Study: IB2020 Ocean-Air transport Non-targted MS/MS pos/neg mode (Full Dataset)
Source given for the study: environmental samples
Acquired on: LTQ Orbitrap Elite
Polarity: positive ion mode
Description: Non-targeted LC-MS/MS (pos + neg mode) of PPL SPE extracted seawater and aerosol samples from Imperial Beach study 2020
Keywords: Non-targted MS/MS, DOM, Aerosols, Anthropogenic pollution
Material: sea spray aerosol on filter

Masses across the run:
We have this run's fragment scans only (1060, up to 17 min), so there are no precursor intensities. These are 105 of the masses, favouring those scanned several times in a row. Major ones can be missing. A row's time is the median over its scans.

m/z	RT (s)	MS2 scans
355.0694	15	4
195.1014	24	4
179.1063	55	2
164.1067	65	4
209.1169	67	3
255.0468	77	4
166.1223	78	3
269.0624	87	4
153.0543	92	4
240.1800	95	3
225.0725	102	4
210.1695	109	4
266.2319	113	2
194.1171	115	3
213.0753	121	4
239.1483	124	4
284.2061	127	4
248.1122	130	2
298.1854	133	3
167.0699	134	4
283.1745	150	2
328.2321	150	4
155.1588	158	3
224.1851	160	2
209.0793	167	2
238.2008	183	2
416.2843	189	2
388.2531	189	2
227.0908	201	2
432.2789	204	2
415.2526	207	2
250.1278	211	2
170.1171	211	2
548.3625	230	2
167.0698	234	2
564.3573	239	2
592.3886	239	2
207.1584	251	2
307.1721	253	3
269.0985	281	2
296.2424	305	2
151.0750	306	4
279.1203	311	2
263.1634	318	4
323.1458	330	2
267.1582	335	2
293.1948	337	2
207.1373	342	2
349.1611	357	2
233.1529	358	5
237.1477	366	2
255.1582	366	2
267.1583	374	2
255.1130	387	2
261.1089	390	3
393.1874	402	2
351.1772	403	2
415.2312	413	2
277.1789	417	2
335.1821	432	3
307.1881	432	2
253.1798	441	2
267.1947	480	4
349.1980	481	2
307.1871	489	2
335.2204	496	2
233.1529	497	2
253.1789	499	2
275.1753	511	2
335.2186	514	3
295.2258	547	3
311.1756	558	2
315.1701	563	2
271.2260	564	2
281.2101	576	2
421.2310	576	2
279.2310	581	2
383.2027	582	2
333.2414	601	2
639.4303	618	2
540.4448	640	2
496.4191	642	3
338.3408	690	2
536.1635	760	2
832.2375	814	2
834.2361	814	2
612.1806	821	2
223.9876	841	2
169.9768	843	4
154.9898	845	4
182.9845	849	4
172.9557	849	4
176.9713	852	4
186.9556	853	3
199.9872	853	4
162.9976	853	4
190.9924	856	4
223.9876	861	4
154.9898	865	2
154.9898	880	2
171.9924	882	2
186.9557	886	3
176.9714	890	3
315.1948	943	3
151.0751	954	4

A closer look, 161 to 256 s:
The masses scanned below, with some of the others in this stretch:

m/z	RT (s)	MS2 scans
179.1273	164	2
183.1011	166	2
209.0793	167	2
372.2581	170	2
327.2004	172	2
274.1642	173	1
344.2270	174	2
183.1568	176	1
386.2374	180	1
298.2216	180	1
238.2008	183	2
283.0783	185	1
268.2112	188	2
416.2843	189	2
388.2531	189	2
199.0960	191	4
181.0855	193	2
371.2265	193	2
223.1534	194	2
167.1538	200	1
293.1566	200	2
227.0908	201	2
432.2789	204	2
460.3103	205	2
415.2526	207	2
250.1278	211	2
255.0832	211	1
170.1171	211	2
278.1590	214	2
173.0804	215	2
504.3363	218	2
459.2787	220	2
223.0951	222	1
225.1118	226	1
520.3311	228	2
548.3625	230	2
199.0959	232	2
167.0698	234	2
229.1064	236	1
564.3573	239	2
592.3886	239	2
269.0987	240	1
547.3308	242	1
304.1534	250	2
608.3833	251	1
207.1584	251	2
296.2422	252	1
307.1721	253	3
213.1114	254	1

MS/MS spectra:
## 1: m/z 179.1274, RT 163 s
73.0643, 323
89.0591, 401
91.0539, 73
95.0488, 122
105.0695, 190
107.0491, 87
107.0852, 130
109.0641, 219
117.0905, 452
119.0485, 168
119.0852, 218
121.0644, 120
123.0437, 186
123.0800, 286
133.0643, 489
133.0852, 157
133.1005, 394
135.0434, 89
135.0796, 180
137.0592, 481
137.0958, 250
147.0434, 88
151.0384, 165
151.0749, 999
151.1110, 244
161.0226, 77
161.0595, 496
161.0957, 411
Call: Ion formula C8H19O4+; adduct and structure open.

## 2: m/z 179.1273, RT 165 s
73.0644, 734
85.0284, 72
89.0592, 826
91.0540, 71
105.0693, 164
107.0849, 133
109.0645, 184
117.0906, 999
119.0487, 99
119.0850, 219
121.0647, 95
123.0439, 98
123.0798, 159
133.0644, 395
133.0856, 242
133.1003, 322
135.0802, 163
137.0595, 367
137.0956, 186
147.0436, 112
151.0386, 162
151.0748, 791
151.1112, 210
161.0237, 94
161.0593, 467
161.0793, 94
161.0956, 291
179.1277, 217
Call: [M+H]+ of C8H18O4; best candidate, uncertain: 2-[2-(2-Ethoxyethoxy)ethoxy]ethanol, CCOCCOCCOCCO.

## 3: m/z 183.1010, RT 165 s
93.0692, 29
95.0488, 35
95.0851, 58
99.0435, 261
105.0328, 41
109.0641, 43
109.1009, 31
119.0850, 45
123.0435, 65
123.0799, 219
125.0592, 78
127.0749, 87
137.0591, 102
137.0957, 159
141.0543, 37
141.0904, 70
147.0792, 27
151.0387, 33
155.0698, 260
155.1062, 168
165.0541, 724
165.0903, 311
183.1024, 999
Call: Likely formula C10H14O3 ([M+H]+, ion C10H15O3+).
Peak formulas, by exact mass:
- 93.0692: C7H9+ (loss of C3H6O3)
- 95.0488: C6H7O+ (loss of C4H8O2)
- 95.0851: C7H11+ (loss of C3H4O3)
- 99.0435: C5H7O2+ (loss of C5H8O)
- 105.0328: C7H5O+
- 109.0641: C7H9O+ (loss of C3H6O2)
- 109.1009: C8H13+ (loss of C2H2O3)
- 119.0850: C9H11+ (loss of CH2O2 + H2O)
- 123.0435: C7H7O2+ (loss of C3H8O)
- 123.0799: C8H11O+ (loss of C2H4O2)
- 125.0592: C7H9O2+ (loss of C3H6O)
- 127.0749: C7H11O2+ (loss of C3H4O)
- 137.0591: C8H9O2+ (loss of C2H6O)
- 137.0957: C9H13O+ (loss of CH2O2)
- 141.0543: C7H9O3+ (loss of C3H6)
- 141.0904: C8H13O2+ (loss of C2H2O)
- 155.0698: C8H11O3+ (loss of C2H4)
- 155.1062: C9H15O2+ (loss of CO)
- 165.0903: C10H13O2+ (loss of H2O)
- 183.1024: C10H15O3+ precursor

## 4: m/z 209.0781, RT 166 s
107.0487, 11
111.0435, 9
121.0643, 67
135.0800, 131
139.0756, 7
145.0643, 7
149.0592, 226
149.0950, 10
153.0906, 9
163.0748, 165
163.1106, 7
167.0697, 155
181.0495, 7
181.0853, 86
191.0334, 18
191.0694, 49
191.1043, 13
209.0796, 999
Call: Likely formula C11H12O4 ([M+H]+, ion C11H13O4+).
Peak formulas, by exact mass:
- 107.0487: C7H7O+
- 121.0643: C8H9O+ (loss of C3H4O3)
- 135.0800: C9H11O+ (loss of C2H2O3)
- 149.0592: C9H9O2+ (loss of C2H4O2)
- 153.0906: C9H13O2+ (loss of C2O2)
- 163.0748: C10H11O2+ (loss of CH2O2)
- 167.0697: C9H11O3+ (loss of C2H2O)
- 181.0853: C10H13O3+ (loss of CO)
- 191.0694: C11H11O3+ (loss of H2O)
- 209.0796: C11H13O4+ precursor

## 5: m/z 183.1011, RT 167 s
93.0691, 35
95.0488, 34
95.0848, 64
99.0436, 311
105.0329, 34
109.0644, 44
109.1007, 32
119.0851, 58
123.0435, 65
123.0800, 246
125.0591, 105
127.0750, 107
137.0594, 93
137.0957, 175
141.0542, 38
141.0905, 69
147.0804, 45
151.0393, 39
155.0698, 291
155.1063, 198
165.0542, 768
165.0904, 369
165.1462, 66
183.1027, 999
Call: Precursor loses H2O to 165.0904, CO to 155.1063, C2H4 to 155.0698, C2H4O2 to 123.0800. Fragments with one fitting formula: 165.0904 C10H13O2+, 155.1063 C9H15O2+, 155.0698 C8H11O3+, 141.0905 C8H13O2+, 141.0542 C7H9O3+, 137.0957 C9H13O+, 137.0594 C8H9O2+, 127.0750 C7H11O2+, 125.0591 C7H9O2+, 123.0800 C8H11O+, 123.0435 C7H7O2+, 119.0851 C9H11+, 109.0644 C7H9O+, 99.0436 C5H7O2+, 95.0848 C7H11+.

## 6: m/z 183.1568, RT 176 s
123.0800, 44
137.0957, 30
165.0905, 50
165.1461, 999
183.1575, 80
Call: Precursor loses H2O to 165.1461.

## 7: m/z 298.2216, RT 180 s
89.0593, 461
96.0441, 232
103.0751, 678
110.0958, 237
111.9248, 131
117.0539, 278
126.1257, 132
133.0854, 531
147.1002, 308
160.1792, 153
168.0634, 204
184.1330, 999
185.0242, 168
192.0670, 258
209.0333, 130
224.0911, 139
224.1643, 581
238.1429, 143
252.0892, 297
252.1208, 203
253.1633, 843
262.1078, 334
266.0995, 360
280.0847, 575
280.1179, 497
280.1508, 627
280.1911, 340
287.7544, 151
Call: Best ion formula, uncertain: C13H32NO6+.

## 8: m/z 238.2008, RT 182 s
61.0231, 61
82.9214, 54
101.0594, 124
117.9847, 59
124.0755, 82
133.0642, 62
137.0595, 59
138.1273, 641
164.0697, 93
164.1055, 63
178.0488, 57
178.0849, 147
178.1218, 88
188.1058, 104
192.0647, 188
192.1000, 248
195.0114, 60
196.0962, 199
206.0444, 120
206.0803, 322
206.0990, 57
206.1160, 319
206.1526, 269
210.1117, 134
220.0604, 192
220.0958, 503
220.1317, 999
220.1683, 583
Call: No confident match or formula.

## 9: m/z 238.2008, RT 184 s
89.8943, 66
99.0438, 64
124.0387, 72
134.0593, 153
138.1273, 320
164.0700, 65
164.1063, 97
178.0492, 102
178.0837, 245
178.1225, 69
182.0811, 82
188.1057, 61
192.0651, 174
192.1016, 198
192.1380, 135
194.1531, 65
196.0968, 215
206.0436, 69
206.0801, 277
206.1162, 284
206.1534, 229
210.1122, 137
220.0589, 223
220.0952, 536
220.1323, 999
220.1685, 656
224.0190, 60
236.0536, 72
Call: Unknown.

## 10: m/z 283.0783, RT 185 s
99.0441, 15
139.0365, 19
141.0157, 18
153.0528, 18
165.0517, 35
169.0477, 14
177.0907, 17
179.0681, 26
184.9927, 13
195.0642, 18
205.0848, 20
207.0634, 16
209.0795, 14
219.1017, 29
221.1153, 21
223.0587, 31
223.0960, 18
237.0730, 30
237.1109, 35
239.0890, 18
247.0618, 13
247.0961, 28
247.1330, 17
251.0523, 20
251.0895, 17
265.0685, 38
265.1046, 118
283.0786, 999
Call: Likely formula C11H16O7 ([M+Na]+, ion C11H16NaO7+).

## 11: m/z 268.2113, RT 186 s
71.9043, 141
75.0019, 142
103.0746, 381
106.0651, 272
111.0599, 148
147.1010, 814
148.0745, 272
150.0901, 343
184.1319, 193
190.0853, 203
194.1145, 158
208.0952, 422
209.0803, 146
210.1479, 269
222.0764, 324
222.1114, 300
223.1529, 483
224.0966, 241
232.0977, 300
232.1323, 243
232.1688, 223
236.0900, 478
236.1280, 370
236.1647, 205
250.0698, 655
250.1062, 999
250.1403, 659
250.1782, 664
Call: Best ion formula, uncertain: C12H30NO5+. A better scan would help confirm this.

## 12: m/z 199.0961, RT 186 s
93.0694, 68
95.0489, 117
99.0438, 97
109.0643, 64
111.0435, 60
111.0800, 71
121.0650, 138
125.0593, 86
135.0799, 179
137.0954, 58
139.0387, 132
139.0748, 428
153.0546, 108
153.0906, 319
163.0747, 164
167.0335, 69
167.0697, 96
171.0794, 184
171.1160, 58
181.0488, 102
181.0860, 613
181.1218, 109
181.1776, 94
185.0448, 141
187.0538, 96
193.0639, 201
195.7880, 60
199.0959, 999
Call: Likely formula C10H14O4 ([M+H]+, ion C10H15O4+).
Peak formulas, by exact mass:
- 93.0694: C7H9+
- 95.0489: C6H7O+
- 99.0438: C5H7O2+
- 109.0643: C7H9O+ (loss of C3H6O3)
- 111.0435: C6H7O2+ (loss of C4H8O2)
- 111.0800: C7H11O+ (loss of C3H4O3)
- 121.0650: C8H9O+ (loss of C2H6O3)
- 125.0593: C7H9O2+ (loss of C3H6O2)
- 135.0799: C9H11O+ (loss of CH2O2 + H2O)
- 137.0954: C9H13O+ (loss of CH2O3)
- 139.0387: C7H7O3+ (loss of C3H8O)
- 139.0748: C8H11O2+ (loss of C2H4O2)
- 153.0546: C8H9O3+ (loss of C2H6O)
- 153.0906: C9H13O2+ (loss of CH2O2)
- 163.0747: C10H11O2+ (loss of 2 H2O)
- 167.0697: C9H11O3+ (loss of CH4O)
- 181.0860: C10H13O3+ (loss of H2O)
- 199.0959: C10H15O4+ precursor

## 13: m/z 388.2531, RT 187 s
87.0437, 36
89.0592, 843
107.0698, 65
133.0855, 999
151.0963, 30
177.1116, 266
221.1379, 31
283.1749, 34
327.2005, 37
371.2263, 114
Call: Likely Octaethylene glycol, OCCOCCOCCOCCOCCOCCOCCOCCO (C16H34O9, [M+NH4]+). Class: Organooxygen compounds.
Chance of each structure for C16H34O9 [M+NH4]+:
- Octaethylene glycol, OCCOCCOCCOCCOCCOCCOCCOCCO: 0.89
- something else: 0.11
Peak formulas, by exact mass:
- 89.0592: C4H9O2+ (piece *CCOCCO)
- 107.0698: C4H11O3+ (piece *OCCOCCO)
- 133.0855: C6H13O3+ (piece *CCOCCOCCO)
- 177.1116: C8H17O4+ (piece *CCOCCOCCOCCO)
- 371.2263: C16H35O9+ (loss of NH3)

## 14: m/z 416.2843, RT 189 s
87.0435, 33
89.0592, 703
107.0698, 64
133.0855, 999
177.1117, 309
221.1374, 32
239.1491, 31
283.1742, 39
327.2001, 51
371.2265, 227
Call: Likely formula C18H38O9 ([M+NH4]+, ion C18H42NO9+).
Chance of each structure for C18H38O9 [M+NH4]+:
- 3,6,9,12,15,18,21,24-octaoxahexacosan-1-ol, CCOCCOCCOCCOCCOCCOCCOCCOCCO: 0.41
- something else: 0.59
Peak formulas, by exact mass:
- 89.0592: C4H9O2+
- 107.0698: C4H11O3+
- 133.0855: C6H13O3+
- 177.1117: C8H17O4+
- 327.2001: C14H31O8+ (loss of C4H11NO)
- 371.2265: C16H35O9+ (loss of C2H7N)

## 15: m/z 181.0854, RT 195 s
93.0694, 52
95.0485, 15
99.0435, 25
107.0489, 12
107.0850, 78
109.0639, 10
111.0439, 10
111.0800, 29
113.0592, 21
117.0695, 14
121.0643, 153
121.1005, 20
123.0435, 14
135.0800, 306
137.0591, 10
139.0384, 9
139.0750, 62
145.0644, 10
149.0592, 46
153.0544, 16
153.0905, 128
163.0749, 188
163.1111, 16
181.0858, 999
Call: Level 3: related to the [M+H-H2O]+ ion of 3,4-dihydroxyphenylglycol, OCC(O)c1ccc(O)c(O)c1, with +C2H4 (+28.0313 Da). (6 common, 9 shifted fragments) Ion formula C10H13O3+. The scaffold is a hypothesis.
Peak formulas, by exact mass:
- 93.0694: C7H9+ (loss of C3H4O3)
- 95.0485: C6H7O+ (loss of C4H6O2)
- 107.0489: C7H7O+ (loss of C3H6O2)
- 107.0850: C8H11+ (loss of C2H2O3)
- 111.0439: C6H7O2+ (loss of C4H6O)
- 111.0800: C7H11O+ (loss of C3H2O2)
- 121.0643: C8H9O+ (loss of C2H4O2)
- 123.0435: C7H7O2+ (loss of C3H6O)
- 135.0800: C9H11O+ (loss of CH2O2)
- 137.0591: C8H9O2+ (loss of C2H4O)
- 139.0384: C7H7O3+ (loss of C3H6)
- 139.0750: C8H11O2+ (loss of C2H2O)
- 153.0544: C8H9O3+ (loss of C2H4)
- 153.0905: C9H13O2+ (loss of CO)
- 163.0749: C10H11O2+ (loss of H2O)
- 181.0858: C10H13O3+ precursor

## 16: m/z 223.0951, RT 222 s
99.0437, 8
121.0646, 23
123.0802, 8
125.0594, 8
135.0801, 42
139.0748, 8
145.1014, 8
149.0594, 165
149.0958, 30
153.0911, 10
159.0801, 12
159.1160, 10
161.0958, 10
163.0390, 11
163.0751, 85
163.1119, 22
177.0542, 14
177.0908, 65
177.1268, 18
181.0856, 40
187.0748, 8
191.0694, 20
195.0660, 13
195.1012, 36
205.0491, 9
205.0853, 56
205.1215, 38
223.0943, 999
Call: Ion formula C12H15O4+; adduct and structure open.
Peak formulas, by exact mass:
- 99.0437: C5H7O2+
- 121.0646: C8H9O+
- 123.0802: C8H11O+
- 125.0594: C7H9O2+ (loss of C5H6O2)
- 135.0801: C9H11O+ (loss of C3H4O3)
- 139.0748: C8H11O2+ (loss of C4H4O2)
- 145.1014: C11H13+ (loss of CH2O4)
- 149.0594: C9H9O2+ (loss of C3H6O2)
- 149.0958: C10H13O+ (loss of C2H2O3)
- 153.0911: C9H13O2+ (loss of C3H2O2)
- 159.0801: C11H11O+ (loss of CH2O2 + H2O)
- 161.0958: C11H13O+ (loss of CH2O3)
- 163.0390: C9H7O3+ (loss of C3H8O)
- 163.0751: C10H11O2+ (loss of C2H4O2)
- 177.0542: C10H9O3+ (loss of C2H6O)
- 177.0908: C11H13O2+ (loss of CH2O2)
- 181.0856: C10H13O3+ (loss of C2H2O)
- 187.0748: C12H11O2+ (loss of 2 H2O)
- 191.0694: C11H11O3+ (loss of CH4O)
- 195.1012: C11H15O3+ (loss of CO)
- 205.0853: C12H13O3+ (loss of H2O)
- 223.0943: C12H15O4+ precursor

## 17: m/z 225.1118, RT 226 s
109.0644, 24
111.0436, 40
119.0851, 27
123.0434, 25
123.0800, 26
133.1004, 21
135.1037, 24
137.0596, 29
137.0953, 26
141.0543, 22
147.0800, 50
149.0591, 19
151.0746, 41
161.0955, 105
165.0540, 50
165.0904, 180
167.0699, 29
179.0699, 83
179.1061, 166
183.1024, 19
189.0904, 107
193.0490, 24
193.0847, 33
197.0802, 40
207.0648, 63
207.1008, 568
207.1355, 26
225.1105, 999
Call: Likely formula C12H16O4 ([M+H]+, ion C12H17O4+).
Peak formulas, by exact mass:
- 109.0644: C7H9O+
- 111.0436: C6H7O2+
- 119.0851: C9H11+
- 123.0434: C7H7O2+
- 123.0800: C8H11O+
- 137.0596: C8H9O2+ (loss of C4H8O2)
- 137.0953: C9H13O+ (loss of C3H4O3)
- 147.0800: C10H11O+ (loss of C2H6O3)
- 151.0746: C9H11O2+ (loss of C3H6O2)
- 161.0955: C11H13O+ (loss of CH2O2 + H2O)
- 165.0540: C9H9O3+ (loss of C3H8O)
- 165.0904: C10H13O2+ (loss of C2H4O2)
- 167.0699: C9H11O3+ (loss of C3H6O)
- 179.0699: C10H11O3+ (loss of C2H6O)
- 179.1061: C11H15O2+ (loss of CH2O2)
- 189.0904: C12H13O2+ (loss of 2 H2O)
- 193.0847: C11H13O3+ (loss of CH4O)
- 197.0802: C10H13O4+ (loss of C2H4)
- 207.1008: C12H15O3+ (loss of H2O)
- 225.1105: C12H17O4+ precursor

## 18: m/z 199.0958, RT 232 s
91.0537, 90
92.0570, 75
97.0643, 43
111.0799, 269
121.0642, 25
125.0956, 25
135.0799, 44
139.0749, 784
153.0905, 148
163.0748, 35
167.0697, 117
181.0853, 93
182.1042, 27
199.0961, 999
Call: Level 3: related to the [M+H-H2O]+ ion of 3-hydroxy-4,6-nonadienoic acid, CCC=CC=CC(O)CC(=O)O, with +CH2O2 (+46.0055 Da). (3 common, 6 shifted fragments) Ion formula C10H15O4+. The formula is firmer than the structure.
Peak formulas, by exact mass:
- 91.0537: C7H7+
- 111.0799: C7H11O+ (loss of C3H4O3)
- 135.0799: C9H11O+ (loss of CH2O2 + H2O)
- 139.0749: C8H11O2+ (loss of C2H4O2)
- 153.0905: C9H13O2+ (loss of CH2O2)
- 163.0748: C10H11O2+ (loss of 2 H2O)
- 181.0853: C10H13O3+ (loss of H2O)
- 199.0961: C10H15O4+ precursor

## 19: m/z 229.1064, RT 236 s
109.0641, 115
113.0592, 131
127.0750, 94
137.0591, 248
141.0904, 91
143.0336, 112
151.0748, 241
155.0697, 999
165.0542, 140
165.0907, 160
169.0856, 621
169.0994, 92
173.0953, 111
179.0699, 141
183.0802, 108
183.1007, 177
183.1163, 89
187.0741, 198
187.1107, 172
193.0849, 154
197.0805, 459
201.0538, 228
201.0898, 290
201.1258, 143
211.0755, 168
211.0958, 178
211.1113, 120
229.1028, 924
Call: Likely formula C11H16O5 ([M+H]+, ion C11H17O5+).
Peak formulas, by exact mass:
- 109.0641: C7H9O+
- 113.0592: C6H9O2+
- 127.0750: C7H11O2+
- 137.0591: C8H9O2+ (loss of C3H8O3)
- 141.0904: C8H13O2+ (loss of C3H4O3)
- 143.0336: C6H7O4+ (loss of C5H10O)
- 151.0748: C9H11O2+ (loss of C2H6O3)
- 155.0697: C8H11O3+ (loss of C3H6O2)
- 165.0542: C9H9O3+
- 165.0907: C10H13O2+ (loss of CH2O2 + H2O)
- 169.0856: C9H13O3+ (loss of C2H4O2)
- 179.0699: C10H11O3+
- 183.1007: C10H15O3+ (loss of CH2O2)
- 193.0849: C11H13O3+ (loss of 2 H2O)
- 197.0805: C10H13O4+ (loss of CH4O)
- 211.0958: C11H15O4+ (loss of H2O)

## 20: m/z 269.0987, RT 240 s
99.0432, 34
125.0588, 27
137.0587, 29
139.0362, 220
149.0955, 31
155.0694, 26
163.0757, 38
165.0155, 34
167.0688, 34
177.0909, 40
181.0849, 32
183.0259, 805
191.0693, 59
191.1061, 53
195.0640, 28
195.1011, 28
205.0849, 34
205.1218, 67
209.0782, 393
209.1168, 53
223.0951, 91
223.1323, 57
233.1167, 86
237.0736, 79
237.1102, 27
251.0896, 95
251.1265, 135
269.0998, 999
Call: Likely formula C11H18O6 ([M+Na]+, ion C11H18NaO6+).
Peak formulas, by exact mass:
- 99.0432: C5H7O2+
- 139.0362: C5H8NaO3+
- 163.0757: C10H11O2+
- 165.0155: C6H6NaO4+
- 167.0688: C9H11O3+
- 177.0909: C11H13O2+
- 183.0259: C6H8NaO5+ (loss of C5H10O)
- 191.0693: C11H11O3+
- 209.0782: C9H14NaO4+ (loss of C2H4O2)
- 269.0998: C11H18NaO6+ precursor

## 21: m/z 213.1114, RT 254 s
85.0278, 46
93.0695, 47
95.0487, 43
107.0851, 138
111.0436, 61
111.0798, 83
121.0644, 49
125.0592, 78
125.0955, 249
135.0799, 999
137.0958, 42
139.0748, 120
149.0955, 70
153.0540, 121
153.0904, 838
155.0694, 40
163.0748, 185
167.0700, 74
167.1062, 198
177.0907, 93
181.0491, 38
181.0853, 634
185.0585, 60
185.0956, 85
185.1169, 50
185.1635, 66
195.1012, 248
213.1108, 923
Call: Ion formula C11H17O4+; adduct and structure open.
Peak formulas, by exact mass:
- 85.0278: C4H5O2+
- 93.0695: C7H9+
- 95.0487: C6H7O+
- 107.0851: C8H11+
- 111.0436: C6H7O2+
- 111.0798: C7H11O+
- 121.0644: C8H9O+ (loss of C3H8O3)
- 125.0592: C7H9O2+ (loss of C4H8O2)
- 125.0955: C8H13O+ (loss of C3H4O3)
- 135.0799: C9H11O+ (loss of C2H6O3)
- 137.0958: C9H13O+ (loss of C2H4O3)
- 139.0748: C8H11O2+ (loss of C3H6O2)
- 149.0955: C10H13O+ (loss of CH2O2 + H2O)
- 153.0540: C8H9O3+ (loss of C3H8O)
- 153.0904: C9H13O2+ (loss of C2H4O2)
- 155.0694: C8H11O3+ (loss of C3H6O)
- 163.0748: C10H11O2+
- 167.0700: C9H11O3+ (loss of C2H6O)
- 167.1062: C10H15O2+ (loss of CH2O2)
- 177.0907: C11H13O2+ (loss of 2 H2O)
- 181.0853: C10H13O3+ (loss of CH4O)
- 185.1169: C10H17O3+ (loss of CO)
- 195.1012: C11H15O3+ (loss of H2O)
- 213.1108: C11H17O4+ precursor

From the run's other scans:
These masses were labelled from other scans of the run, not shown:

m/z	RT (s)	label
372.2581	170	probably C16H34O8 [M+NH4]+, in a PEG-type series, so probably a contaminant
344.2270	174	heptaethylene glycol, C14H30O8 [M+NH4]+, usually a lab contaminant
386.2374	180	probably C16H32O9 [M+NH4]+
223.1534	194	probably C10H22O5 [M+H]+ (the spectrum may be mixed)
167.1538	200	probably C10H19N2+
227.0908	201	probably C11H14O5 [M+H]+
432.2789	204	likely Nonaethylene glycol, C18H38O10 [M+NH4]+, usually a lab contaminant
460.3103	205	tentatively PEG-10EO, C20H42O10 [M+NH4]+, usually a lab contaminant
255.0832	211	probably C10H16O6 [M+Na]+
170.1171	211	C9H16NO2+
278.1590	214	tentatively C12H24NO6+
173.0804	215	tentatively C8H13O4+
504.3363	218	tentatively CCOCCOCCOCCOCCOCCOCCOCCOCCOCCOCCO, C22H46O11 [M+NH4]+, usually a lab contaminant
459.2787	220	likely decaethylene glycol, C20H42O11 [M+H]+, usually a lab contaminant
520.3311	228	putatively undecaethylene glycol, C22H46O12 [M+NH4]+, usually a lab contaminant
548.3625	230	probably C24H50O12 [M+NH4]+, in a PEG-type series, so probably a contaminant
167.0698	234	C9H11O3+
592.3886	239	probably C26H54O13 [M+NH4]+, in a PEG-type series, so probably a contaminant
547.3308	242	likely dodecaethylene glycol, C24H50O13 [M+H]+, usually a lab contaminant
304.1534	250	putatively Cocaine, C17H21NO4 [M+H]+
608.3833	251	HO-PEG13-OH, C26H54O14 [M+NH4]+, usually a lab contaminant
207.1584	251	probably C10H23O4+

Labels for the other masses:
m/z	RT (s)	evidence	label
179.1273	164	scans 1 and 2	tentatively 2-[2-(2-Ethoxyethoxy)ethoxy]ethanol, C8H18O4 [M+H]+, usually a lab contaminant
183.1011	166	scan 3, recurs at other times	probably C10H14O3 [M+H]+ (perhaps background, or a peak's tail)
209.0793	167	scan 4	probably C11H12O4 [M+H]+
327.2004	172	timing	probably [M+H]+ of the molecule that gives 344.2270 (heptaethylene glycol), usually a lab contaminant
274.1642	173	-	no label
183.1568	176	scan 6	no label
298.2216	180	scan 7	tentatively C13H32NO6+
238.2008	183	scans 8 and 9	no label
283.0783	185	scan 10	probably C11H16O7 [M+Na]+
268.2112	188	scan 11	tentatively C12H30NO5+
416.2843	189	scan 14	probably C18H38O9 [M+NH4]+, in a PEG-type series, so probably a contaminant
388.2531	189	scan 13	likely Octaethylene glycol, C16H34O9 [M+NH4]+, usually a lab contaminant
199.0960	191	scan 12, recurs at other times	probably C10H14O4 [M+H]+ (perhaps background, or a peak's tail)
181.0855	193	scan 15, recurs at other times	C10H13O3+ (perhaps background, or a peak's tail)
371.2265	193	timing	probably [M+H]+ of the molecule that gives 388.2531 (likely Octaethylene glycol), usually a lab contaminant
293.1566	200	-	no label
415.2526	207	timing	probably [M+H]+ of the molecule that gives 432.2789 (likely Nonaethylene glycol), usually a lab contaminant
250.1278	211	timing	probably [M+NH4]+ of the molecule that gives 255.0832 (C10H16O6)
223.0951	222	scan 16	C12H15O4+
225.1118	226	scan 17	probably C12H16O4 [M+H]+
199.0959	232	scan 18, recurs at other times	C10H15O4+ (perhaps background, or a peak's tail)
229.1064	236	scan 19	probably C11H16O5 [M+H]+
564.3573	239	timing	probably [M+NH4]+ of the molecule that gives 547.3308 (likely dodecaethylene glycol), usually a lab contaminant
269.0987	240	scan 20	probably C11H18O6 [M+Na]+
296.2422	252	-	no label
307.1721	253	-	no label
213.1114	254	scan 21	C11H17O4+

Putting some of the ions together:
- At 174 s, 2 masses probably come from one molecule, heptaethylene glycol (C14H30O8), usually a lab contaminant: 344.2270 [M+NH4]+ and 327.2004 [M+H]+.
- At 189 s, 2 masses probably come from one molecule, likely Octaethylene glycol (C16H34O9), usually a lab contaminant: 388.2531 [M+NH4]+ and 371.2265 [M+H]+.
- At 204 s, 2 masses probably come from one molecule, likely Nonaethylene glycol (C18H38O10), usually a lab contaminant: 432.2789 [M+NH4]+ and 415.2526 [M+H]+.
- At 211 s, 2 masses probably come from one molecule, C10H16O6: 255.0832 [M+Na]+ and 250.1278 [M+NH4]+.
- At 242 s, 2 masses probably come from one molecule, likely dodecaethylene glycol (C24H50O13), usually a lab contaminant: 547.3308 [M+H]+ and 564.3573 [M+NH4]+.